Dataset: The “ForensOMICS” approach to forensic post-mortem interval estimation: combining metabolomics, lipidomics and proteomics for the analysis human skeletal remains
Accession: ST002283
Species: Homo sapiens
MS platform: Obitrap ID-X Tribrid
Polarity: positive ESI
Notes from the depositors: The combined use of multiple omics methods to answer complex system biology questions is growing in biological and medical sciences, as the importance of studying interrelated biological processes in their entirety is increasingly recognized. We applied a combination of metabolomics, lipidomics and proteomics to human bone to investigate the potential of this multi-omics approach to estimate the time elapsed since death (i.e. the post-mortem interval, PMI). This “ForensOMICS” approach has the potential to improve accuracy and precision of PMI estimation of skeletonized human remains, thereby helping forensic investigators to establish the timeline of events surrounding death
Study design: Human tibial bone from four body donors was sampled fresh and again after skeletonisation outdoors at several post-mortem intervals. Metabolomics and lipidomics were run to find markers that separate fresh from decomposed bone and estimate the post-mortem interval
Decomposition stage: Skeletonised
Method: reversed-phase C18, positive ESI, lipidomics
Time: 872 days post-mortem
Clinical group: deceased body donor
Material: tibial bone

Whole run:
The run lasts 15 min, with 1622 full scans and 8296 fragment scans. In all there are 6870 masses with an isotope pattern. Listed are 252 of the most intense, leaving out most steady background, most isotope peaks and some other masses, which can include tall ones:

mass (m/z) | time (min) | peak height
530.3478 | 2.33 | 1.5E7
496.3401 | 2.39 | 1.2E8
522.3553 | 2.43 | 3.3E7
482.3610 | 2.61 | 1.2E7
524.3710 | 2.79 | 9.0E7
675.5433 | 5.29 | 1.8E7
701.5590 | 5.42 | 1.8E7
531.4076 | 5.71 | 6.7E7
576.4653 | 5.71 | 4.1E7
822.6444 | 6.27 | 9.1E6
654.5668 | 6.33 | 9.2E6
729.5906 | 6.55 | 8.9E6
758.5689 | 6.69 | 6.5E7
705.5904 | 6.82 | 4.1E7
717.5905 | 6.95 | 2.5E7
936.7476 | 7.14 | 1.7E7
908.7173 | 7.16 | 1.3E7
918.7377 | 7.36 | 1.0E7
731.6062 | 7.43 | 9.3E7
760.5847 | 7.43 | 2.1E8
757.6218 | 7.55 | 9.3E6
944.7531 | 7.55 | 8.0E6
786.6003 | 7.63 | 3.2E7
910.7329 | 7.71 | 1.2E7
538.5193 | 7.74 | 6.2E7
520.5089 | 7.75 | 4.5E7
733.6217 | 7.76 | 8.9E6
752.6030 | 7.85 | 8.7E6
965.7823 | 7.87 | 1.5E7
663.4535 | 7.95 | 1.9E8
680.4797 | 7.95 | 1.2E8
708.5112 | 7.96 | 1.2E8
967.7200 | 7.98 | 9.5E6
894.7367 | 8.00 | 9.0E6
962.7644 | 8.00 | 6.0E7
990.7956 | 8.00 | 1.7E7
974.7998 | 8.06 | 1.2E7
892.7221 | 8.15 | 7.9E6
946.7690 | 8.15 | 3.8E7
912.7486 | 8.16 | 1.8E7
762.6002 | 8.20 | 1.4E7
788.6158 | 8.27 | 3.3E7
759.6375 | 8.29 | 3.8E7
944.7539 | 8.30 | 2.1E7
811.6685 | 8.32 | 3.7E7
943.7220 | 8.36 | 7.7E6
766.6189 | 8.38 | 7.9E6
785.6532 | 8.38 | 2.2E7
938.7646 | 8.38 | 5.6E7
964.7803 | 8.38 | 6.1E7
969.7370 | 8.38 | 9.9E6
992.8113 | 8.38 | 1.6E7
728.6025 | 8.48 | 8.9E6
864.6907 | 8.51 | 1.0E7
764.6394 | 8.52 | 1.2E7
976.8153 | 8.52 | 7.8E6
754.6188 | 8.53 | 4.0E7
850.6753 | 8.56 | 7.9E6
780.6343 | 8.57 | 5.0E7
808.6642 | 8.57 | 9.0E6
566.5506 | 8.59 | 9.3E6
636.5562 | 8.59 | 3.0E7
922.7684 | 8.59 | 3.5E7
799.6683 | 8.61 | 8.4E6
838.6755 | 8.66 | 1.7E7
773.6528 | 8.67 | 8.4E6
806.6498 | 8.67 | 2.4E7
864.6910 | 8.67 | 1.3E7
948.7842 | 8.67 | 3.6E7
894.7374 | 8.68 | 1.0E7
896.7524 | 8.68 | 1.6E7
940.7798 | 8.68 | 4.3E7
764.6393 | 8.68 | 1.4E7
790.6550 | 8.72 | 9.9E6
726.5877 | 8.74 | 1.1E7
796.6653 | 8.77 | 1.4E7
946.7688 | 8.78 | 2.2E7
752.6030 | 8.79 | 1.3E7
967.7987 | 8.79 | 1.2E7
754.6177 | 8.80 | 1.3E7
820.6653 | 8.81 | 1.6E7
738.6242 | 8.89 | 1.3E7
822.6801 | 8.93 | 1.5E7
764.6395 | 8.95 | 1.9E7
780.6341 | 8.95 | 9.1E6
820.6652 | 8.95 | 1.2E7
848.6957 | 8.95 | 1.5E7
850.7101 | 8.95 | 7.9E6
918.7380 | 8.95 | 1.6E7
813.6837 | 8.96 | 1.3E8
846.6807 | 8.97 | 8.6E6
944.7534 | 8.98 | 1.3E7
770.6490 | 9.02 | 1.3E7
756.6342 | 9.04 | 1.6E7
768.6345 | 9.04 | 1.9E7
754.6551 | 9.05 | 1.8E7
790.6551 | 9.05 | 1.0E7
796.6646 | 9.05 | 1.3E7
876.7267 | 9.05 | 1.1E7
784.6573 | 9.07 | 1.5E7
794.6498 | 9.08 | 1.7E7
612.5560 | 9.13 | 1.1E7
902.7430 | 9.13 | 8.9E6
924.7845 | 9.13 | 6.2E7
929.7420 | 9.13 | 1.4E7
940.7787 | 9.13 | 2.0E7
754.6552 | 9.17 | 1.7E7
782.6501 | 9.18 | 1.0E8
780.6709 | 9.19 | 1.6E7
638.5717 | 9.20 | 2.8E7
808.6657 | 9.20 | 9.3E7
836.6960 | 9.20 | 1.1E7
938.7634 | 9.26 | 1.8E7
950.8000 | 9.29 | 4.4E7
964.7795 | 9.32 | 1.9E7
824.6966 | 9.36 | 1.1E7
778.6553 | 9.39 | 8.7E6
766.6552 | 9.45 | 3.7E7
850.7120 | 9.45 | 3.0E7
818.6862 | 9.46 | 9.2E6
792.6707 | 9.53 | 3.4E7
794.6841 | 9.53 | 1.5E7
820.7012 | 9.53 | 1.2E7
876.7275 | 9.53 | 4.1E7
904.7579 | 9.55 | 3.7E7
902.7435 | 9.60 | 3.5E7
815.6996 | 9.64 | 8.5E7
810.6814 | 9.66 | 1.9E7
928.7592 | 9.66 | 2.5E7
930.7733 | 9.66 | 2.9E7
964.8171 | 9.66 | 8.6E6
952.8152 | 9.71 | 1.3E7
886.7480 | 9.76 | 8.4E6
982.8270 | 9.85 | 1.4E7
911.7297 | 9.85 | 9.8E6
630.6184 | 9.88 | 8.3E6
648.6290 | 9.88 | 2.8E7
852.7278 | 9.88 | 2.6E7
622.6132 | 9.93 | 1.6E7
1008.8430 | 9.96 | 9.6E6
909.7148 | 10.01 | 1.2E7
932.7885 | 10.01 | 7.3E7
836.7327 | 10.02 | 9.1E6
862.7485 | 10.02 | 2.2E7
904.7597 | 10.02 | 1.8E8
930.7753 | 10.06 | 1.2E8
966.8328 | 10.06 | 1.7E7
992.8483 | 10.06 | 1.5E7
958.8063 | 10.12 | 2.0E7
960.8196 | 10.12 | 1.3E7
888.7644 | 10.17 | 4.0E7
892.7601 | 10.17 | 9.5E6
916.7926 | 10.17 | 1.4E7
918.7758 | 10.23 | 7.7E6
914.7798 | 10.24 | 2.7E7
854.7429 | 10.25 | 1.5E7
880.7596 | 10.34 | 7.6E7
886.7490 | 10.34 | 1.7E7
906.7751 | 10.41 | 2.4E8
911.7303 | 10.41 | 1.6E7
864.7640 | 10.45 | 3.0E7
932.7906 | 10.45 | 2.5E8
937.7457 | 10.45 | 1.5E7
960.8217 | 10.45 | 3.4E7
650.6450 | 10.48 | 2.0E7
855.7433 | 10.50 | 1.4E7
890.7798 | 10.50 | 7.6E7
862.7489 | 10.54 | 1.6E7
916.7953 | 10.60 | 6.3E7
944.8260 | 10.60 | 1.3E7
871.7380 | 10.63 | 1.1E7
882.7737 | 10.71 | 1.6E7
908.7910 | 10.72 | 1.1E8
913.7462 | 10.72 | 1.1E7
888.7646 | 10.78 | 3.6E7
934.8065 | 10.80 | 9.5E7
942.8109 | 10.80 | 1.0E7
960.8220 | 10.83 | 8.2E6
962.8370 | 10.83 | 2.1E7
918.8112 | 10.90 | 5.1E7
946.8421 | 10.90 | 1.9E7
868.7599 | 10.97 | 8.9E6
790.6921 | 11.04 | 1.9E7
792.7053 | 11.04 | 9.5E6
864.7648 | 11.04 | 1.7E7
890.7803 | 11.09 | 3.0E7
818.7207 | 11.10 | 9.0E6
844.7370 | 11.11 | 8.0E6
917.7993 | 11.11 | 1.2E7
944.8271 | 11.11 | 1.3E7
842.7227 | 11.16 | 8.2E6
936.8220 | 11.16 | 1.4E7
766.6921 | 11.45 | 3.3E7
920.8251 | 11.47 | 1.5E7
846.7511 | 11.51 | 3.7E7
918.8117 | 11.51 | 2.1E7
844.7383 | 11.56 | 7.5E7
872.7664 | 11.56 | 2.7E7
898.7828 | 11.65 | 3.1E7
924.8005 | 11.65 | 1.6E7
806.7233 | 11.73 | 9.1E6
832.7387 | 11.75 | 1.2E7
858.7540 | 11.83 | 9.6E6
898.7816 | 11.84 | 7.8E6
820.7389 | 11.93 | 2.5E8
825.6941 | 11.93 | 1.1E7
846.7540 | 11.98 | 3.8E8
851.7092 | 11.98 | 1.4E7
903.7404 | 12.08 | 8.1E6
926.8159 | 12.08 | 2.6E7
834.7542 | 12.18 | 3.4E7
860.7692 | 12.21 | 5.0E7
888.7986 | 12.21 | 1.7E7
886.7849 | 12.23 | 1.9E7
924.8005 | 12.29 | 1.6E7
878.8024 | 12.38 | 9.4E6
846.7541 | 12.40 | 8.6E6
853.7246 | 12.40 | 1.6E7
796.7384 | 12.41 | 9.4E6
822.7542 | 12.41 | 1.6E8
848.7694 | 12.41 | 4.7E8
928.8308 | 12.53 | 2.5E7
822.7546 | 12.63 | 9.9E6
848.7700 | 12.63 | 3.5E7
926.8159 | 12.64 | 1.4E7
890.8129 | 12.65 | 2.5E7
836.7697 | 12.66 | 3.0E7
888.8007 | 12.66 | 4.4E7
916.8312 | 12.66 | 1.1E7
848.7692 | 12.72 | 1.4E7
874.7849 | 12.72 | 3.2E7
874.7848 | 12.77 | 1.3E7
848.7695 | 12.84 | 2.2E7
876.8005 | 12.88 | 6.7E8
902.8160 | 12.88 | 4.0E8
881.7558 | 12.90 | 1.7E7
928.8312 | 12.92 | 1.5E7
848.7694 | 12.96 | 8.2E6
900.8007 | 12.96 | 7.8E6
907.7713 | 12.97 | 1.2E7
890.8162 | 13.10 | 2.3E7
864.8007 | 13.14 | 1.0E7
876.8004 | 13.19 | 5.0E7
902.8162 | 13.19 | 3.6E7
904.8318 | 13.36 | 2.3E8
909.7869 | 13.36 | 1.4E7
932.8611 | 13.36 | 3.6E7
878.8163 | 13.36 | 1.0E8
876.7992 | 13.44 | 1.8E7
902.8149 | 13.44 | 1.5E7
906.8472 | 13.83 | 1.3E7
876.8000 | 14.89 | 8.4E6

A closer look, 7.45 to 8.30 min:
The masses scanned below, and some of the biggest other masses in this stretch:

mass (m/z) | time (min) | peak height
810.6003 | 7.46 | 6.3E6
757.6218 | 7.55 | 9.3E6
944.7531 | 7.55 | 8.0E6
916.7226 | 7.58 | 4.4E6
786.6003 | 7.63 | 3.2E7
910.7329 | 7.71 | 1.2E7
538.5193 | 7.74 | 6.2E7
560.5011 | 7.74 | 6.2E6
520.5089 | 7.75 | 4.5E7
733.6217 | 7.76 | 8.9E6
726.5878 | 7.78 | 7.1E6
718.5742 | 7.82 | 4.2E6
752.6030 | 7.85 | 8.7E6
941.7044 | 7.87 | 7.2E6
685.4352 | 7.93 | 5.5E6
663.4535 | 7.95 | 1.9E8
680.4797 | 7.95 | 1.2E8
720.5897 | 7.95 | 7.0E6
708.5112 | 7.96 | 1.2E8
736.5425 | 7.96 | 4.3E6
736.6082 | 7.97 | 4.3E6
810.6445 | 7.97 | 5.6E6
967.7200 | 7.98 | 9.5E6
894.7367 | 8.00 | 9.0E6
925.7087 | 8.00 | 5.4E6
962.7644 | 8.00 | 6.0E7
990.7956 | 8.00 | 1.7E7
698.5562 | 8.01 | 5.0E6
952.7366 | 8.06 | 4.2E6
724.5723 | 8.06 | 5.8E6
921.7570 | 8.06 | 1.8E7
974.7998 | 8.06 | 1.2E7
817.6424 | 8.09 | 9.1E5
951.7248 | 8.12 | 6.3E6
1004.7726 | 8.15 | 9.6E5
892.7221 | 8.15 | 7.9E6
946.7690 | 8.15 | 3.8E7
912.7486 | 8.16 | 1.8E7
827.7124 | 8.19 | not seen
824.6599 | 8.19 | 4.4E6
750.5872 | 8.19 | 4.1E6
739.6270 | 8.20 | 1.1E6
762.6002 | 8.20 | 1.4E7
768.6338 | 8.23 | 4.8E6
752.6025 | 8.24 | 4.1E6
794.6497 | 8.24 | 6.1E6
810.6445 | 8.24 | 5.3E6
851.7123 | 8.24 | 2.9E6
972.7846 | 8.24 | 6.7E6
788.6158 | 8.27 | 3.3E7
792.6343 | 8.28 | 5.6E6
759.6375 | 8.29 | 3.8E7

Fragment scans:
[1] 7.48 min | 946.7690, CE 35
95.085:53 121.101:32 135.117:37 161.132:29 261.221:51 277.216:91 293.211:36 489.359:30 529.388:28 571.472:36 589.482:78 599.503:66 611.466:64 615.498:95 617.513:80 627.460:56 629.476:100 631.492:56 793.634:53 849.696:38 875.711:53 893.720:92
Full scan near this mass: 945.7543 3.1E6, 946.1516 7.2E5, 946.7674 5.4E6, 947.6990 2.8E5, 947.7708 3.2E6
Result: Best ion formula, uncertain: C57H104NO9+. (p = 0.72).
Fragment ions: 893.720 C57H97O7+ (loss of 2 H2O + NH3); 875.711 C57H95O6+; 849.696 C55H93O6+; 631.492 C39H67O6+; 629.476 C39H65O6+; 617.513 C39H69O5+; 615.498 C39H67O5+; 599.503 C39H67O4+; 589.482 C37H65O5+; 571.472 C37H63O4+; 529.388 C33H53O5+; 293.211 C18H29O3+; 277.216 C18H29O2+; 261.221 C18H29O+; 161.132 C12H17+; 95.085 C7H11+

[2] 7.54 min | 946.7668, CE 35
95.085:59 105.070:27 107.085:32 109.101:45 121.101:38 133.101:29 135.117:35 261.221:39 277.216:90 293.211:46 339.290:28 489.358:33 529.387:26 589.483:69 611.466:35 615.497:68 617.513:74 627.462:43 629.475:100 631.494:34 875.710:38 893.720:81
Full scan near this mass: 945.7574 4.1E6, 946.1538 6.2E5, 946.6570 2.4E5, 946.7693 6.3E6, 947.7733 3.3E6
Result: Best ion formula, uncertain: C57H104NO9+.
Fragment ions: 893.720 C57H97O7+ (loss of 2 H2O + NH3); 875.710 C57H95O6+; 631.494 C39H67O6+; 629.475 C39H65O6+; 617.513 C39H69O5+; 615.497 C39H67O5+; 589.483 C37H65O5+; 529.387 C33H53O5+; 489.358 C30H49O5+; 339.290 C21H39O3+; 293.211 C18H29O3+; 277.216 C18H29O2+; 261.221 C18H29O+; 109.101 C8H13+; 107.085 C8H11+; 105.070 C8H9+; 95.085 C7H11+

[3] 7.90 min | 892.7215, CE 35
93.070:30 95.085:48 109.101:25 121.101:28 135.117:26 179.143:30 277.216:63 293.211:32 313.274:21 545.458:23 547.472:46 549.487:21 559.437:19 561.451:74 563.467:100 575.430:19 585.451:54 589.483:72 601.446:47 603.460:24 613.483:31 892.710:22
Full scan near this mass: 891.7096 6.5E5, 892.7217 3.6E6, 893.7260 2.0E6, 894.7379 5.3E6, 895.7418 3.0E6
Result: Small ions: 109.101 C8H13+, 95.085 C7H11+, 93.070 C7H9+. No confident formula. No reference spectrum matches.

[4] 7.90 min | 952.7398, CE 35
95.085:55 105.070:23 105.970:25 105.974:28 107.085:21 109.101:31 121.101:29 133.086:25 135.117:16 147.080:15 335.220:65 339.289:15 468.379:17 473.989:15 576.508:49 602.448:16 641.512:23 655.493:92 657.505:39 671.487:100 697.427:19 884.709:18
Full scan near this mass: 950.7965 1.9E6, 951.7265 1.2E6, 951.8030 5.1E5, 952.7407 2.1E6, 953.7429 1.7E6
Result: Small ions: 109.101 C8H13+, 107.085 C8H11+, 105.070 C8H9+, 95.085 C7H11+. No confident formula. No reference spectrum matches.

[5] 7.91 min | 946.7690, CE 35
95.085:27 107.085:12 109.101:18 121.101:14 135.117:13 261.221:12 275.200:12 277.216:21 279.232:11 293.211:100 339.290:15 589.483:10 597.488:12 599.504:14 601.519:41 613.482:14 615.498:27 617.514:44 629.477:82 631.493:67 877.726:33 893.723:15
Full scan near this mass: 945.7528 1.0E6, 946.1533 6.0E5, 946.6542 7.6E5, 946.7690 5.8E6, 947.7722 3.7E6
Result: Best ion formula, uncertain: C57H104NO9+.
Fragment ions: 893.723 C57H97O7+ (loss of 2 H2O + NH3); 631.493 C39H67O6+; 629.477 C39H65O6+; 617.514 C39H69O5+; 615.498 C39H67O5+; 613.482 C39H65O5+; 601.519 C39H69O4+; 599.504 C39H67O4+; 597.488 C39H65O4+; 589.483 C37H65O5+; 339.290 C21H39O3+; 293.211 C18H29O3+; 279.232 C18H31O2+; 277.216 C18H29O2+; 275.200 C18H27O2+; 261.221 C18H29O+; 109.101 C8H13+; 107.085 C8H11+; 95.085 C7H11+

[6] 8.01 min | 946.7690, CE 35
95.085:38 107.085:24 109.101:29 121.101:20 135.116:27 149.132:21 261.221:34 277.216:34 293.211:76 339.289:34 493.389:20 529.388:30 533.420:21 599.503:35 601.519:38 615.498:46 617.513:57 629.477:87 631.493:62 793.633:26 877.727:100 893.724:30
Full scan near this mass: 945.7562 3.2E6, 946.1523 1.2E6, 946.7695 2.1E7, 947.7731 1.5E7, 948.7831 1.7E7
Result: Best ion formula, uncertain: C57H104NO9+. (p = 0.72).
Fragment ions: 893.724 C57H97O7+ (loss of 2 H2O + NH3); 631.493 C39H67O6+; 629.477 C39H65O6+; 617.513 C39H69O5+; 615.498 C39H67O5+; 601.519 C39H69O4+; 599.503 C39H67O4+; 533.420 C33H57O5+; 529.388 C33H53O5+; 493.389 C30H53O5+; 339.289 C21H39O3+; 293.211 C18H29O3+; 277.216 C18H29O2+; 261.221 C18H29O+; 149.132 C11H17+; 109.101 C8H13+; 107.085 C8H11+; 95.085 C7H11+

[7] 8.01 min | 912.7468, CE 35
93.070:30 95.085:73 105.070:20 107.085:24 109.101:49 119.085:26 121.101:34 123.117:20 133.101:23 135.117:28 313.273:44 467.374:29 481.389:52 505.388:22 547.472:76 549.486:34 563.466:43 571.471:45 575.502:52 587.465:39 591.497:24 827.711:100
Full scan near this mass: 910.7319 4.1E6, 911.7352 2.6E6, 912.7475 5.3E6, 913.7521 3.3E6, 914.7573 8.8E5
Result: Small ions: 123.117 C9H15+, 119.085 C9H11+, 109.101 C8H13+, 107.085 C8H11+, 105.070 C8H9+, 95.085 C7H11+, 93.070 C7H9+. No confident formula. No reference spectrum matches.

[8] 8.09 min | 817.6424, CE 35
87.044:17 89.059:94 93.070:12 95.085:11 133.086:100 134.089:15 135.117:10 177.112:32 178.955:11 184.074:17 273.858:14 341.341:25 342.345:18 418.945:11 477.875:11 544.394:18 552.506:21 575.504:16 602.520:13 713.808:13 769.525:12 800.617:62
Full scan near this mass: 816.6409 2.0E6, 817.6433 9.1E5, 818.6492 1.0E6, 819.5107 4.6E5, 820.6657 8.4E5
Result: Neutral losses: NH3 to 800.617. Small ions: 95.085 C7H11+, 93.070 C7H9+, 89.059 C4H9O2+, 87.044 C4H7O2+. No confident formula. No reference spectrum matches.

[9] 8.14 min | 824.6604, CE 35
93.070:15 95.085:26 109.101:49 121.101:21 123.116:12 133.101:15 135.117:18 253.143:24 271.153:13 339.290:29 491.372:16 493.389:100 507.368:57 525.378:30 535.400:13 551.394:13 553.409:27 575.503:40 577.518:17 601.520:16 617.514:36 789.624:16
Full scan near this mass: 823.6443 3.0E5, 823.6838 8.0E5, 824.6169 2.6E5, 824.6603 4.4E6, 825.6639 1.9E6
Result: Best ion formula, uncertain: C48H90NO9+. Another ion of the same compound would help confirm this. (p = 0.66).
Fragment ions: 789.624 C48H85O8+ (loss of H2O + NH3); 617.514 C39H69O5+; 601.520 C39H69O4+; 577.518 C37H69O4+; 575.503 C37H67O4+; 553.409 C32H57O7+; 551.394 C32H55O7+; 535.400 C32H55O6+; 525.378 C30H53O7+; 507.368 C30H51O6+; 493.389 C30H53O5+; 491.372 C30H51O5+; 339.290 C21H39O3+; 271.153 C14H23O5+; 253.143 C14H21O4+; 123.116 C9H15+; 109.101 C8H13+; 95.085 C7H11+; 93.070 C7H9+

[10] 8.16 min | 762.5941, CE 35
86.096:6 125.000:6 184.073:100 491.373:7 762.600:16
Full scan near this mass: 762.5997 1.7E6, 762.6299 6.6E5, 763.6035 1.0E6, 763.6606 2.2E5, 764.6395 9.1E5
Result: A weak lead: PC 34:1, C42H82NO8P, [M+H]+. What was isolated is the M+2 isotope of that ion. (p = 0.67)

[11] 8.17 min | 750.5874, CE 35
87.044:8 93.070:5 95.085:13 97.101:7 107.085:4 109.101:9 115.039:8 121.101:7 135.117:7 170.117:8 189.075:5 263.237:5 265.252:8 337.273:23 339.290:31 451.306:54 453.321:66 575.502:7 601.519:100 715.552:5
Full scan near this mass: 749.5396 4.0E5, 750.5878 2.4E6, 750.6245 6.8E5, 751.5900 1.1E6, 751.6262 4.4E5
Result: Best ion formula, uncertain: C44H80NO8+.
Fragment ions: 715.552 C44H75O7+ (loss of H2O + NH3); 601.519 C39H69O4+; 575.502 C37H67O4+; 453.321 C26H45O6+; 451.306 C26H43O6+; 339.290 C21H39O3+; 337.273 C21H37O3+; 265.252 C18H33O+; 263.237 C18H31O+; 189.075 C8H13O5+; 170.117 C9H16NO2+; 115.039 C5H7O3+; 109.101 C8H13+; 107.085 C8H11+; 97.101 C7H13+; 95.085 C7H11+; 93.070 C7H9+; 87.044 C4H7O2+

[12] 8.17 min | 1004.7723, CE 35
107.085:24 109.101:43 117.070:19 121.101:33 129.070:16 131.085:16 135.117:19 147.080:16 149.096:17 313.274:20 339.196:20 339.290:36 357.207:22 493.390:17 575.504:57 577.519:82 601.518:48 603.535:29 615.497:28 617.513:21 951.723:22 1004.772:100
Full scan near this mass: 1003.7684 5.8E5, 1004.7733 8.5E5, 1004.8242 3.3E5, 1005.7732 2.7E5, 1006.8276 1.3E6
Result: Small ions: 149.096 C10H13O+, 131.085 C10H11+, 129.070 C10H9+, 117.070 C9H9+, 109.101 C8H13+, 107.085 C8H11+. No confident formula. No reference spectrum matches.

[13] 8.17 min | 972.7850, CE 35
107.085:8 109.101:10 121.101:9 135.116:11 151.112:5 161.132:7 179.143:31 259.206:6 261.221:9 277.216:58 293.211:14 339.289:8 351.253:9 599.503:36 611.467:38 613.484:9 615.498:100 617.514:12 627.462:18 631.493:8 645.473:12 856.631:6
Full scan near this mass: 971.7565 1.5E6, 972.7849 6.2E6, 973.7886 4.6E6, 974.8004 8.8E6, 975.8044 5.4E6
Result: Small ions: 161.132 C12H17+, 151.112 C10H15O+, 109.101 C8H13+, 107.085 C8H11+. No confident formula. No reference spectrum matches.

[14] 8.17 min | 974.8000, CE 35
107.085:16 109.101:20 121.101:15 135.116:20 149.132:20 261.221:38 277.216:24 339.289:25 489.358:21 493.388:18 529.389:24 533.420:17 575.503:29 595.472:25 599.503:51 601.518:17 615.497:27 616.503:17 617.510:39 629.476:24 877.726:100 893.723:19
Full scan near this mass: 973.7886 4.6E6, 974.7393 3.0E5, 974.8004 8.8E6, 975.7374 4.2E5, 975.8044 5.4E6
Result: Small ions: 149.132 C11H17+, 109.101 C8H13+, 107.085 C8H11+. No confident formula. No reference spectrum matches.

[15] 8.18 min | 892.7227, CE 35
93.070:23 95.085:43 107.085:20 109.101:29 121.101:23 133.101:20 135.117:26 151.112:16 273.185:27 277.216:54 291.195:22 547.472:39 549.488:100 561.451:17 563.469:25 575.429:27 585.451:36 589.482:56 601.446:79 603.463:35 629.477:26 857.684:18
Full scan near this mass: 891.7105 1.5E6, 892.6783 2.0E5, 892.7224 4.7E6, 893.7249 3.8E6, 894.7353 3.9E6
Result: Neutral losses: H2O + NH3 to 857.684. Small ions: 151.112 C10H15O+, 109.101 C8H13+, 107.085 C8H11+, 95.085 C7H11+, 93.070 C7H9+. No confident formula. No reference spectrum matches.

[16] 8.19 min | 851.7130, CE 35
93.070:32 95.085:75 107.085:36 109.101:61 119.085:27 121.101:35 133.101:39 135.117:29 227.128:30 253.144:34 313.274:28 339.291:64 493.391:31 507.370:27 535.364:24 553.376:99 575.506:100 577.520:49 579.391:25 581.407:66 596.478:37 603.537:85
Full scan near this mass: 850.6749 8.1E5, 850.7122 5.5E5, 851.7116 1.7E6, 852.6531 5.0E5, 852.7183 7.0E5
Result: Best ion formula, uncertain: C55H95O6+. (p = 0.76).
Fragment ions: 596.478 C39H64O4+•; 577.520 C37H69O4+; 313.274 C19H37O3+; 253.144 C14H21O4+; 227.128 C12H19O4+; 119.085 C9H11+; 109.101 C8H13+; 107.085 C8H11+; 95.085 C7H11+; 93.070 C7H9+

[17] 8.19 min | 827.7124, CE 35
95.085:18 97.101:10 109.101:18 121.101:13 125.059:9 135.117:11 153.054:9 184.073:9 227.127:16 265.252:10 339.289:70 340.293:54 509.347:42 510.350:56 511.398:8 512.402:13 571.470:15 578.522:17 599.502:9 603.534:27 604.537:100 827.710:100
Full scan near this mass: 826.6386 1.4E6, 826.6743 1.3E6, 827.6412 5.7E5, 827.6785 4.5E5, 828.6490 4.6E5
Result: Small ions: 153.054 C8H9O3+, 125.059 C7H9O2+, 109.101 C8H13+, 97.101 C7H13+, 95.085 C7H11+. No confident formula. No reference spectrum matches.

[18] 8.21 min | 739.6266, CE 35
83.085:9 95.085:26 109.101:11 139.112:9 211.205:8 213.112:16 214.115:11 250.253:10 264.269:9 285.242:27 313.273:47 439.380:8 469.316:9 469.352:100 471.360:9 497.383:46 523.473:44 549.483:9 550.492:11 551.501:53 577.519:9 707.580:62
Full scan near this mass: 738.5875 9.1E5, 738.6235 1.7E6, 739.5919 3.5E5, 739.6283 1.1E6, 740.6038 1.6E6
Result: Best ion formula, uncertain: C44H84NO7+. What was isolated is the M+1 isotope of that ion. (p = 0.50)

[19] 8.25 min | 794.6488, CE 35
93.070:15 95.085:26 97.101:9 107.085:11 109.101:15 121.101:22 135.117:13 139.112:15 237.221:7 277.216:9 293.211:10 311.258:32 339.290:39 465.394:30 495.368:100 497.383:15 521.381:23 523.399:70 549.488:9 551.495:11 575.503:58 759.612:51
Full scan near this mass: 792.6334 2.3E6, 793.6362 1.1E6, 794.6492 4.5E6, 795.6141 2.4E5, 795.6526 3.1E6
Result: Best ion formula, uncertain: C47H88NO8+.
Fragment ions: 759.612 C47H83O7+ (loss of H2O + NH3); 575.503 C37H67O4+; 549.488 C35H65O4+; 523.399 C31H55O6+; 521.381 C31H53O6+; 497.383 C29H53O6+; 495.368 C29H51O6+; 465.394 C29H53O4+; 339.290 C21H39O3+; 311.258 C19H35O3+; 293.211 C18H29O3+; 277.216 C18H29O2+; 237.221 C16H29O+; 139.112 C9H15O+; 109.101 C8H13+; 107.085 C8H11+; 97.101 C7H13+; 95.085 C7H11+; 93.070 C7H9+

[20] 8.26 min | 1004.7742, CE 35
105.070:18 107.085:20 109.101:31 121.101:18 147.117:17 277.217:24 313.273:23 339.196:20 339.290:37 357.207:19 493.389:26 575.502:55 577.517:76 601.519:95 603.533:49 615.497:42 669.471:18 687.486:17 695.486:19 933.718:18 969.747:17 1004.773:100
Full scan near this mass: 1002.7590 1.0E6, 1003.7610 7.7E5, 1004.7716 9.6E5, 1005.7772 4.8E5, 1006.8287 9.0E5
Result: Small ions: 147.117 C11H15+, 109.101 C8H13+, 107.085 C8H11+, 105.070 C8H9+. No confident formula. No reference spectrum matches.

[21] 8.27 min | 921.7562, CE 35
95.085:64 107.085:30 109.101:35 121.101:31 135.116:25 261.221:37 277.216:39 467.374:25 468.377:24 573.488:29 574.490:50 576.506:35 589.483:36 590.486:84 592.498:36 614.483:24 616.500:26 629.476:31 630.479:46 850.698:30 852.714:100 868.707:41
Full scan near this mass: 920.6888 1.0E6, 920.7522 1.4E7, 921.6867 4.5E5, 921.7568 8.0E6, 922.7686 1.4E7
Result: Best ion formula, uncertain: C55H102NO9+. What was isolated is the M+1 isotope of that ion.

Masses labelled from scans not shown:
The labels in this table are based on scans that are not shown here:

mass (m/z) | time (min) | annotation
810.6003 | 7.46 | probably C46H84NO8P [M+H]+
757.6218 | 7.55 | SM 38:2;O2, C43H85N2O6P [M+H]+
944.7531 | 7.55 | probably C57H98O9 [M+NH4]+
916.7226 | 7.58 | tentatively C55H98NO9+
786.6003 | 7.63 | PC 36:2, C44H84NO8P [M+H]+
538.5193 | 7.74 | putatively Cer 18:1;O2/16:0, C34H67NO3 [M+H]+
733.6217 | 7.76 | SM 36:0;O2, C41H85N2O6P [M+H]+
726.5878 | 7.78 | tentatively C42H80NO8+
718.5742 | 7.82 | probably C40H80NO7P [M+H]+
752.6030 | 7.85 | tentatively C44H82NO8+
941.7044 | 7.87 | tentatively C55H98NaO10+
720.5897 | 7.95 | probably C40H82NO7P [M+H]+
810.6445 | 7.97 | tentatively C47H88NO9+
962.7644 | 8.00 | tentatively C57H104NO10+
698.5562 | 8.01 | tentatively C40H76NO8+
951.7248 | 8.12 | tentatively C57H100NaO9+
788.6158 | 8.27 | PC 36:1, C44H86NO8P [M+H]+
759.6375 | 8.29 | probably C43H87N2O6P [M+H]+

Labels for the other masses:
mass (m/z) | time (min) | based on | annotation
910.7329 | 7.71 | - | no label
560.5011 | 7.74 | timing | probably [M+Na]+ of the molecule that gives 538.5193 (putatively Cer 18:1;O2/16:0)
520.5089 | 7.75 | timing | probably [M+H-H2O]+ of the molecule that gives 538.5193 (putatively Cer 18:1;O2/16:0)
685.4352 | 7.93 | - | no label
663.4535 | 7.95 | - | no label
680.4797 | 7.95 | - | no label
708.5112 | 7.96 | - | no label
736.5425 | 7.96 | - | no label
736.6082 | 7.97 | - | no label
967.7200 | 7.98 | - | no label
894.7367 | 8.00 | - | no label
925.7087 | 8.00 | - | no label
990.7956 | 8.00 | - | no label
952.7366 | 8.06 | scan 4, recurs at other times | no label (perhaps background, or a peak's tail)
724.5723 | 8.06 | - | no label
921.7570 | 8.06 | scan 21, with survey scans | probably an isotope peak of 920.7530
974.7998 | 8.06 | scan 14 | no label
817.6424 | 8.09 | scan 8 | no label
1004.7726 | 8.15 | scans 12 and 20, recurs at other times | no label (perhaps background, or a peak's tail)
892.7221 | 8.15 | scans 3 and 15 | no label
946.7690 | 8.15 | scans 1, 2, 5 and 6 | tentatively C57H104NO9+
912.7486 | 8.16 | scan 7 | no label
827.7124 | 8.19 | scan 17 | no label
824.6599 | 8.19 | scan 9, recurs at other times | tentatively C48H90NO9+ (perhaps background, or a peak's tail)
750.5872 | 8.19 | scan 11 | tentatively C44H80NO8+
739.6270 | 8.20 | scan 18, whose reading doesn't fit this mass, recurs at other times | no label (perhaps background, or a peak's tail)
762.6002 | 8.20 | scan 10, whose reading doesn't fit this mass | no label
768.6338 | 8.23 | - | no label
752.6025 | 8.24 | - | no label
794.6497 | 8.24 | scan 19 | tentatively C47H88NO8+
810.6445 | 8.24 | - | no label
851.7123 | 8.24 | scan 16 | tentatively C55H95O6+
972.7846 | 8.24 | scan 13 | no label
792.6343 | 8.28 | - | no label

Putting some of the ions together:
- At 7.74 min, 3 masses probably come from one molecule, putatively Cer 18:1;O2/16:0 (C34H67NO3): 538.5193 [M+H]+, 560.5011 [M+Na]+ and 520.5089 [M+H-H2O]+.